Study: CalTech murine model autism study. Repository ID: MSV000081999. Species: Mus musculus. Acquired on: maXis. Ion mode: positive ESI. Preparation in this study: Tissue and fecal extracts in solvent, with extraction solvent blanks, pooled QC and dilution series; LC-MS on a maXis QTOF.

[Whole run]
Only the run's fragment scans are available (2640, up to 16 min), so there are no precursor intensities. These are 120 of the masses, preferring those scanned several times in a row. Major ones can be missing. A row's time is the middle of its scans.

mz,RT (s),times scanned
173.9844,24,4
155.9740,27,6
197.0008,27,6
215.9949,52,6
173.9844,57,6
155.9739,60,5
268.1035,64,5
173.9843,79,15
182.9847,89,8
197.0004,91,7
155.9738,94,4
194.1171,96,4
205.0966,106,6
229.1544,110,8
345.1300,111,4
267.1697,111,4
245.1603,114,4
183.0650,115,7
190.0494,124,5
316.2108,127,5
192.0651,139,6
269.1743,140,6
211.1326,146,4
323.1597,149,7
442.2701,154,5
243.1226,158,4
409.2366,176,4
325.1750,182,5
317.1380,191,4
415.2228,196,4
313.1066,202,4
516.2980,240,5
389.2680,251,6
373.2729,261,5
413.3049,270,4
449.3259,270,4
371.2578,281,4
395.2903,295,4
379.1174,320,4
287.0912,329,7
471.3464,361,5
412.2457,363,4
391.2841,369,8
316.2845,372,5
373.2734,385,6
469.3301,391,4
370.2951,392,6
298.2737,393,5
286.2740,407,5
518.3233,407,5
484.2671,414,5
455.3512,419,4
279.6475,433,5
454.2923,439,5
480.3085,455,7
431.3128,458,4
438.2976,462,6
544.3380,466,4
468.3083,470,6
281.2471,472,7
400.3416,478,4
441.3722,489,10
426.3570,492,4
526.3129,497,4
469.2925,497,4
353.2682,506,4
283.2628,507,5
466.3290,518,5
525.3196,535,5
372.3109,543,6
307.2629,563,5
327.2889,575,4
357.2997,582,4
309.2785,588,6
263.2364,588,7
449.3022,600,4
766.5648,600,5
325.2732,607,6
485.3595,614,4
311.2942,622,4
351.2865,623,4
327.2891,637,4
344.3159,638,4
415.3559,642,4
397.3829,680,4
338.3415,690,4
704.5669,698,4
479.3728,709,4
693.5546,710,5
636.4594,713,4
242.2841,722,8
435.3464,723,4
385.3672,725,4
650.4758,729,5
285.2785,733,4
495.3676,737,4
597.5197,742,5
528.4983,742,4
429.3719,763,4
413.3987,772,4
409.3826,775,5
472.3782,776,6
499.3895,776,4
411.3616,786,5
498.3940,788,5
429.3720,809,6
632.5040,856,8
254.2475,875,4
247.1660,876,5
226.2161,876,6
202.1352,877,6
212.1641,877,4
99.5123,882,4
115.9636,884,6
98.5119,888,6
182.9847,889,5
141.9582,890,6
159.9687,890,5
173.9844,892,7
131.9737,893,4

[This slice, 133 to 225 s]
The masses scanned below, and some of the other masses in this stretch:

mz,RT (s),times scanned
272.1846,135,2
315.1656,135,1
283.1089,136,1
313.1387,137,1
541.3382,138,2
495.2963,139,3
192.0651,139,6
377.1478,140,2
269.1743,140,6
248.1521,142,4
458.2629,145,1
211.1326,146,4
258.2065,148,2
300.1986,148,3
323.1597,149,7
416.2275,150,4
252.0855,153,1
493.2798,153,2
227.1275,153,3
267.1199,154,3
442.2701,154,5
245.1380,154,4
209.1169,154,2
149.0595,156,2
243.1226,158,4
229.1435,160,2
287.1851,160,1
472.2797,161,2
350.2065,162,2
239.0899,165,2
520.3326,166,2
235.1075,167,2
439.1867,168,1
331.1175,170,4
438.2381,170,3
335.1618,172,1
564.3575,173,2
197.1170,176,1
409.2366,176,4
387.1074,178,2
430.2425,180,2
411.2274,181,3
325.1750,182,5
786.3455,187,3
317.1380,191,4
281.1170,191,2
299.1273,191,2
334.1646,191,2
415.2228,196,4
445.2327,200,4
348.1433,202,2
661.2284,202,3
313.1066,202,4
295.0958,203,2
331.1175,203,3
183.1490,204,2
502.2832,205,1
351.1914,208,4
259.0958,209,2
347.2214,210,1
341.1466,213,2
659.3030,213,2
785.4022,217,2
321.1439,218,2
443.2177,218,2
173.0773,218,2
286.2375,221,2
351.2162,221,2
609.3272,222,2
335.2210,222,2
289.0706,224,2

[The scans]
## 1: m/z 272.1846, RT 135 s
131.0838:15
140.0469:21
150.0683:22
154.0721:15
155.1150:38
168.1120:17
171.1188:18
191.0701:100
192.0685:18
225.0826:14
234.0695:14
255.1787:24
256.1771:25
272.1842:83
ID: No confident match or formula.

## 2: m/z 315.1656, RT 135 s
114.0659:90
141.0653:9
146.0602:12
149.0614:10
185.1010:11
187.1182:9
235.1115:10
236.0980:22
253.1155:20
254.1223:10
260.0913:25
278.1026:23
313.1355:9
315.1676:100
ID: Fragments with one fitting formula: 141.0653 C6H9N2O2+, 114.0659 C4H8N3O+.

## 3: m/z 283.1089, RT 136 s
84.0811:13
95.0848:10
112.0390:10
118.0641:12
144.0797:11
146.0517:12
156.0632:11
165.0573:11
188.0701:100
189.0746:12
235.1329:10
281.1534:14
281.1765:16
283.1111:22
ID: Fragments with one fitting formula: 144.0797 C10H10N+, 118.0641 C8H8N+, 112.0390 C5H6NO2+, 95.0848 C7H11+, 84.0811 C5H10N+.

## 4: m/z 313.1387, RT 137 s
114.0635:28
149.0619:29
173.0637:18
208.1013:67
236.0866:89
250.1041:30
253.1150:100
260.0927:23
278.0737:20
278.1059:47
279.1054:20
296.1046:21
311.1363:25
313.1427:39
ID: Best ion formula, uncertain: C14H21N2O6+. This scan alone may not settle the call. Some main peaks are unassigned, so the spectrum may be mixed.

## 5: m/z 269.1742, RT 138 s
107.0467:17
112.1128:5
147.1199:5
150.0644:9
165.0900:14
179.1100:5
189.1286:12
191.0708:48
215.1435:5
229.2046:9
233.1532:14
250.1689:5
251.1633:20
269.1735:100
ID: Ion formula C15H25O4+; adduct and structure open. This scan alone may not settle the call.

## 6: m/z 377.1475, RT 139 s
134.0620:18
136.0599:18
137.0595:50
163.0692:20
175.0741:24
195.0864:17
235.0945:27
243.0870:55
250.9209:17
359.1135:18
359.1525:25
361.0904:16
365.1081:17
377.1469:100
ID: Best ion formula, uncertain: C20H22N2NaO4+. This scan alone may not settle the call.

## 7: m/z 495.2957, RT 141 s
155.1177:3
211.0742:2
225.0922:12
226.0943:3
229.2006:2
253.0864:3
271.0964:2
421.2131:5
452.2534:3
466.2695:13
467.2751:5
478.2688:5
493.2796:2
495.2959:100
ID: Likely formula C28H38N4O4 ([M+H]+, ion C28H39N4O4+). Estimated probability 0.97.
Peak formulas, by exact mass:
  m/z 155.1177 C8H15N2O+
  m/z 211.0742 C14H11O2+
  m/z 229.2006 C11H25N4O+
  m/z 452.2534 C26H34N3O4+ (loss of C2H5N)
  m/z 466.2695 C27H36N3O4+ (loss of CH3N)
  m/z 478.2688 C28H36N3O4+ (loss of NH3)
  m/z 495.2959 C28H39N4O4+ precursor
Candidates for C28H38N4O4 [M+H]+, with the chance of each:
  O=C1CC2NCCCNCCCCN(CCCN1)C(=O)CCc1ccc(O)c(c1)Oc1ccc2cc1 (in silico), p=0.08
  O=C1CC2NCCCNCCCCN(CCCN1)C(=O)C(Cc1ccc(O)cc1)c1cc2ccc1O (in silico), p=0.03
  none of these, p=0.89

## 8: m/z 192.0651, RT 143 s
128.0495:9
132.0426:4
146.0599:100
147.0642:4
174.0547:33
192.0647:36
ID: Ion formula C10H10NO3+; adduct and structure open. Estimated probability 1.00. Likely class: Indoles and derivatives.
Peak formulas, by exact mass:
  m/z 128.0495 C9H6N+ (loss of CH2O2 + H2O)
  m/z 146.0599 C9H8NO+ (loss of CH2O2)
  m/z 174.0547 C10H8NO2+ (loss of H2O)
  m/z 192.0647 C10H10NO3+ precursor

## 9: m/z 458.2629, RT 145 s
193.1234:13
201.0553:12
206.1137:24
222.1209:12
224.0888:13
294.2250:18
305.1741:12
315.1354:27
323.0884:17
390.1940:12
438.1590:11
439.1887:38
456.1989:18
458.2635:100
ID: Unknown.

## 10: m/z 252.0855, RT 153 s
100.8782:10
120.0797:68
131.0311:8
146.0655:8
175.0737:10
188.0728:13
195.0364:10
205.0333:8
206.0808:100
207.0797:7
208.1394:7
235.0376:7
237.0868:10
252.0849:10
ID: Likely formula C12H13NO5 ([M+H]+, ion C12H14NO5+). This scan alone may not settle the call. Estimated probability 0.74.
Peak formulas, by exact mass:
  m/z 120.0797 C8H10N+ (loss of C4H4O5)
  m/z 175.0737 C11H11O2+ (loss of CH3NO3)
  m/z 206.0808 C11H12NO3+ (loss of CH2O2)
  m/z 252.0849 C12H14NO5+ precursor
Candidates for C12H13NO5 [M+H]+, with the chance of each:
  n-carboxyacetyl-d-phenylalanine, O=C(O)CC(=O)NC(Cc1ccccc1)C(=O)O, p=0.13
  none of these, p=0.87

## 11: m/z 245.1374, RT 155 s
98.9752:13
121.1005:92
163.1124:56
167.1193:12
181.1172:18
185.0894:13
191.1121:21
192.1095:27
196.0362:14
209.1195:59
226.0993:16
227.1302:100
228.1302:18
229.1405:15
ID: Best ion formula, uncertain: C12H21O5+. This ion alone may not settle the call.

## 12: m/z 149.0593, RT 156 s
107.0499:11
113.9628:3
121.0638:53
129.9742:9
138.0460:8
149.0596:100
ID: Ion formula C9H9O2+; adduct and structure open. May be an in-source fragment. Estimated probability 0.98.
Peak formulas, by exact mass:
  m/z 121.0638 C8H9O+ (loss of CO)
  m/z 149.0596 C9H9O2+ precursor

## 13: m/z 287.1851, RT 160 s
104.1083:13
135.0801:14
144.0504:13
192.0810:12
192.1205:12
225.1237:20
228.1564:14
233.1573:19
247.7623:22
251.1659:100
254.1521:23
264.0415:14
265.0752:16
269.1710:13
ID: Not annotated.

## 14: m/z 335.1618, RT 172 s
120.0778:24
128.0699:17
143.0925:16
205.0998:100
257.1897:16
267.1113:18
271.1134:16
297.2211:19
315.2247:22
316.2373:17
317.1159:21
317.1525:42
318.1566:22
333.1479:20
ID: Fragments with one fitting formula: 143.0925 C5H11N4O+, 128.0699 C6H10NO2+.

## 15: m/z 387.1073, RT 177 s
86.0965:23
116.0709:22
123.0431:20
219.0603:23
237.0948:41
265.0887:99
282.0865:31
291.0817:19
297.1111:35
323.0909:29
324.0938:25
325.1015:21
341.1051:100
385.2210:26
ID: Precursor loses CH2O2 + H2O to 323.0909. Fragments with one fitting formula: 86.0965 C5H12N+. Possible markers: 86.0965 (leucine or isoleucine immonium).

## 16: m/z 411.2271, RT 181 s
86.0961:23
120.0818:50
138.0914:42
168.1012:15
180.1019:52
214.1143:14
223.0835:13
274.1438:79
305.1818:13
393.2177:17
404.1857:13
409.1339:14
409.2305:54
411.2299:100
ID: Fragments with one fitting formula: 138.0914 C8H12NO+, 86.0961 C5H12N+. Possible markers: 86.0961 (leucine or isoleucine immonium).

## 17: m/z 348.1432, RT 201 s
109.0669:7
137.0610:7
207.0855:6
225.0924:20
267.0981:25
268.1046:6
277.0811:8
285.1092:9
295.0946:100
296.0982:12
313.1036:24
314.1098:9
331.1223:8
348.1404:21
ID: Ion formula C18H22NO6+; adduct and structure open. Estimated probability 0.93.
Peak formulas, by exact mass:
  m/z 207.0855 C8H15O6+ (loss of C10H7N)
  m/z 295.0946 C18H15O4+ (loss of 2 H2O + NH3)
  m/z 348.1404 C18H22NO6+ precursor

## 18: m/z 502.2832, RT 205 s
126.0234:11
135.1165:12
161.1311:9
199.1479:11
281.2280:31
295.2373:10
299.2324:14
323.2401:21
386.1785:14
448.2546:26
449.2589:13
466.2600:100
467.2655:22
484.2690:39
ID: Likely formula C25H43NO7S ([M+H]+, ion C25H44NO7S+). Estimated probability 0.93.
Peak formulas, by exact mass:
  m/z 135.1165 C10H15+
  m/z 161.1311 C12H17+
  m/z 199.1479 C15H19+
  m/z 281.2280 C18H33S+
  m/z 323.2401 C20H35OS+ (loss of C5H9NO6)
  m/z 449.2589 C25H39NO4S+•
  m/z 466.2600 C25H40NO5S+ (loss of 2 H2O)
Candidates for C25H43NO7S [M+H]+, with the chance of each:
  CC(CC(=O)NCCS(=O)(=O)O)C1CCC2C3C(O)C(O)C4CC(O)CCC4(C)C3CCC12C (in silico), p=0.14
  CC(CC(=O)NCCS(=O)(=O)O)C1CCC2C3C(O)CC4CC(O)CCC4(C)C3CC(O)C12C, p=0.06
  none of these, p=0.80

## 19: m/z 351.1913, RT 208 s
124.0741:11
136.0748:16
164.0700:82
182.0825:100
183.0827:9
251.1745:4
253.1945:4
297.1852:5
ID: Likely formula C18H26N2O5 ([M+H]+, ion C18H27N2O5+). This scan alone may not settle the call. Estimated probability 0.77.
Peak formulas, by exact mass:
  m/z 136.0748 C8H10NO+
  m/z 164.0700 C9H10NO2+ (loss of C9H17NO3)
  m/z 182.0825 C12H10N2+•
  m/z 251.1745 C14H23N2O2+ (loss of C4H4O3)

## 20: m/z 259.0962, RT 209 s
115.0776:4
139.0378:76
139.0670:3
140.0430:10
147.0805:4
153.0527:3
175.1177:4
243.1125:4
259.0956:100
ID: Likely formula C15H14O4 ([M+H]+, ion C15H15O4+). Estimated probability 0.78.
Peak formulas, by exact mass:
  m/z 139.0378 C7H7O3+ (loss of C8H8O)
  m/z 147.0805 C10H11O+ (loss of C5H4O3)
  m/z 259.0956 C15H15O4+ precursor

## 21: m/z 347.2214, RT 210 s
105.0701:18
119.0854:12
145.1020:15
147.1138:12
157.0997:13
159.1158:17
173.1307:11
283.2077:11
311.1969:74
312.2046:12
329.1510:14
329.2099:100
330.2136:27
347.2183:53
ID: Precursor loses H2O to 329.2099. Fragments with one fitting formula: 159.1158 C12H15+, 119.0854 C9H11+, 105.0701 C8H9+.

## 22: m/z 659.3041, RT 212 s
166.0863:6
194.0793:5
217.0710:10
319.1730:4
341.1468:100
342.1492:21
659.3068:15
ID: Likely formula C17H22N2O4 ([2M+Na]+, ion C34H44N4NaO8+). This ion alone may not settle the call. Estimated probability 0.75.
Peak formulas, by exact mass:
  m/z 166.0863 C9H12NO2+
  m/z 217.0710 C10H9N4O2+
  m/z 341.1468 C17H22N2NaO4+
  m/z 659.3068 C34H44N4NaO8+ precursor

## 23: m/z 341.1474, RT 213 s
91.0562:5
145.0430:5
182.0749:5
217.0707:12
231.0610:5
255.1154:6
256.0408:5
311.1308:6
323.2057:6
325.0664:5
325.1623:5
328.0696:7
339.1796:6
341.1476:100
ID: Appears at about the same time as scan 22, and the two masses fit one molecule, C17H22N2O4, as [2M+Na]+ there and [M+Na]+ here. So this ion is probably C17H22N2NaO4+.

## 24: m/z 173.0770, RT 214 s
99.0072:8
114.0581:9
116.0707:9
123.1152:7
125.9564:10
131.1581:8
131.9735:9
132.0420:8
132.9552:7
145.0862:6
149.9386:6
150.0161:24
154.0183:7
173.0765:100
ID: Fragments with one fitting formula: 99.0072 C4H3O3+.

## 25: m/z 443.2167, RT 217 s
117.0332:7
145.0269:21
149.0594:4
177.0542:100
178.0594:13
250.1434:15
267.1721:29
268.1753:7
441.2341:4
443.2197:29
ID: Ion formula C24H31N2O6+; adduct and structure open. Estimated probability 0.95. Likely class: Cinnamic acids and derivatives.
Peak formulas, by exact mass:
  m/z 117.0332 C8H5O+
  m/z 145.0269 C9H5O2+
  m/z 149.0594 C9H9O2+
  m/z 177.0542 C10H9O3+
  m/z 250.1434 C14H20NO3+ (loss of C10H11NO3)
  m/z 443.2197 C24H31N2O6+ precursor

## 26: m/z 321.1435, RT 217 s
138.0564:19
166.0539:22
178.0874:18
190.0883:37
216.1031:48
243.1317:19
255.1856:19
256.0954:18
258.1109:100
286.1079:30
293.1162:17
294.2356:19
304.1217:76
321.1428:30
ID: Best ion formula, uncertain: C16H21N2O5+.

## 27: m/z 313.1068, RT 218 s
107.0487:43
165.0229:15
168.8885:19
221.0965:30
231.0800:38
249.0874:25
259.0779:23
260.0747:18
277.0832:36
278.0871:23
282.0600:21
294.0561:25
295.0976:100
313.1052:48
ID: Best ion formula, uncertain: C18H17O5+. Some main peaks are unassigned, so the spectrum may be mixed.

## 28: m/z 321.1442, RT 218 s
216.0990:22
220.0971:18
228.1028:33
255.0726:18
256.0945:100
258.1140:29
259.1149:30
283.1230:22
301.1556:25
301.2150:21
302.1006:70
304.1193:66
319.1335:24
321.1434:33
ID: Best ion formula, uncertain: C16H21N2O5+. This scan alone may not settle the call.

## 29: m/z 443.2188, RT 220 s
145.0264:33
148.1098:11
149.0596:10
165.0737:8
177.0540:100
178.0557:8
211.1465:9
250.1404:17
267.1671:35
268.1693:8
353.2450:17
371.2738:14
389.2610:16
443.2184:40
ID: Best ion formula, uncertain: C24H31N2O6+. This scan alone may not settle the call. Estimated probability 0.81.
Peak formulas, by exact mass:
  m/z 149.0596 C9H9O2+
  m/z 177.0540 C10H9O3+
  m/z 211.1465 C16H19+
  m/z 443.2184 C24H31N2O6+ precursor

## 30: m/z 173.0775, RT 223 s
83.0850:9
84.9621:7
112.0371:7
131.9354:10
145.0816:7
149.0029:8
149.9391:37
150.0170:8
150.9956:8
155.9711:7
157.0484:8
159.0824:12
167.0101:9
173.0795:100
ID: Precursor loses CO to 145.0816.

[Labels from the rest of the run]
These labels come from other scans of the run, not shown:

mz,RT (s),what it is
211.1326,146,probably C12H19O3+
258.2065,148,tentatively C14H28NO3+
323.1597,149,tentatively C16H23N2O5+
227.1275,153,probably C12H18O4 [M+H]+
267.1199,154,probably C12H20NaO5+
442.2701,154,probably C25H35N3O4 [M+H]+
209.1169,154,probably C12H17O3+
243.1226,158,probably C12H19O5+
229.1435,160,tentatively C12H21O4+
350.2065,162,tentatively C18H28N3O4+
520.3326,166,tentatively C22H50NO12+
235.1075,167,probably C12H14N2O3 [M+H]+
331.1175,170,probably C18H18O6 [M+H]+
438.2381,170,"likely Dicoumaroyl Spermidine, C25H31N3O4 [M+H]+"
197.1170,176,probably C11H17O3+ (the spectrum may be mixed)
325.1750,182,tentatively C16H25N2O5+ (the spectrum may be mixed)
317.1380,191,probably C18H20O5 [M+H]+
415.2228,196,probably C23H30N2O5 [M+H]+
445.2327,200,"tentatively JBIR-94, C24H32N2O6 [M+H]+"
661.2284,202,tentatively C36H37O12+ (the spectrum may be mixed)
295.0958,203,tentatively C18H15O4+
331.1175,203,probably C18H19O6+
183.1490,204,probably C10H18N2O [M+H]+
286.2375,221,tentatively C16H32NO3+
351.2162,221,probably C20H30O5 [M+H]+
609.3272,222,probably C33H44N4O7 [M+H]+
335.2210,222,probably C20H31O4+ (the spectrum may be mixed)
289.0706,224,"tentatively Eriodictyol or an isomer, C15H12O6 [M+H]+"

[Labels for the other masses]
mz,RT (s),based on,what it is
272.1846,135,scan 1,unlabelled
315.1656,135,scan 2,unlabelled
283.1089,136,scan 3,unlabelled
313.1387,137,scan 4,tentatively C14H21N2O6+ (the spectrum may be mixed)
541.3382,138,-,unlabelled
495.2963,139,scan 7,probably C28H38N4O4 [M+H]+
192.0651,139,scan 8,C10H10NO3+
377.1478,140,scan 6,tentatively C20H22N2NaO4+
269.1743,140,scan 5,probably C15H25O4+
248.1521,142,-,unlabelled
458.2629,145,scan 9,unlabelled
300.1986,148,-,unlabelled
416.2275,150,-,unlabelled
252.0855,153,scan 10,probably C12H13NO5 [M+H]+
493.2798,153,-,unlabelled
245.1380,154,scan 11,tentatively C12H21O5+
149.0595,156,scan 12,C9H9O2+
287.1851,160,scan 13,unlabelled
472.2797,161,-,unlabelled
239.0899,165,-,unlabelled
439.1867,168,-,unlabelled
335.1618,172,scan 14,unlabelled
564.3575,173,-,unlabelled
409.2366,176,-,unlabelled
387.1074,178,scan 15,unlabelled
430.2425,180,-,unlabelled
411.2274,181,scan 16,unlabelled
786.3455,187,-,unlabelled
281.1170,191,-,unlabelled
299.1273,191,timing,probably [M+H-H2O]+ of the molecule that gives 317.1380 (C18H20O5)
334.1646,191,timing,probably [M+NH4]+ of the molecule that gives 317.1380 (C18H20O5)
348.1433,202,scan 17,C18H22NO6+
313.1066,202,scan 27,tentatively C18H17O5+ (the spectrum may be mixed)
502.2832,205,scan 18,probably C25H43NO7S [M+H]+
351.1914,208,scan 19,probably C18H26N2O5 [M+H]+
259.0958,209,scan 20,probably C15H14O4 [M+H]+
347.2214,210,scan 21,unlabelled
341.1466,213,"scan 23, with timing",probably [M+Na]+ of the molecule that gives 659.3030 (C17H22N2O4)
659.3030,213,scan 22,probably C17H22N2O4 [2M+Na]+
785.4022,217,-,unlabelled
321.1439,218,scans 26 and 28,tentatively C16H21N2O5+
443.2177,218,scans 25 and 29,C24H31N2O6+
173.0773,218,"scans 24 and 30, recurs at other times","unlabelled (perhaps background, or a peak's tail)"

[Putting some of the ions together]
- At 191 s, 3 masses probably come from one molecule, C18H20O5: 317.1380 [M+H]+, 334.1646 [M+NH4]+ and 299.1273 [M+H-H2O]+.
- At 213 s, 2 masses probably come from one molecule, C17H22N2O4: 659.3030 [2M+Na]+ and 341.1466 [M+Na]+.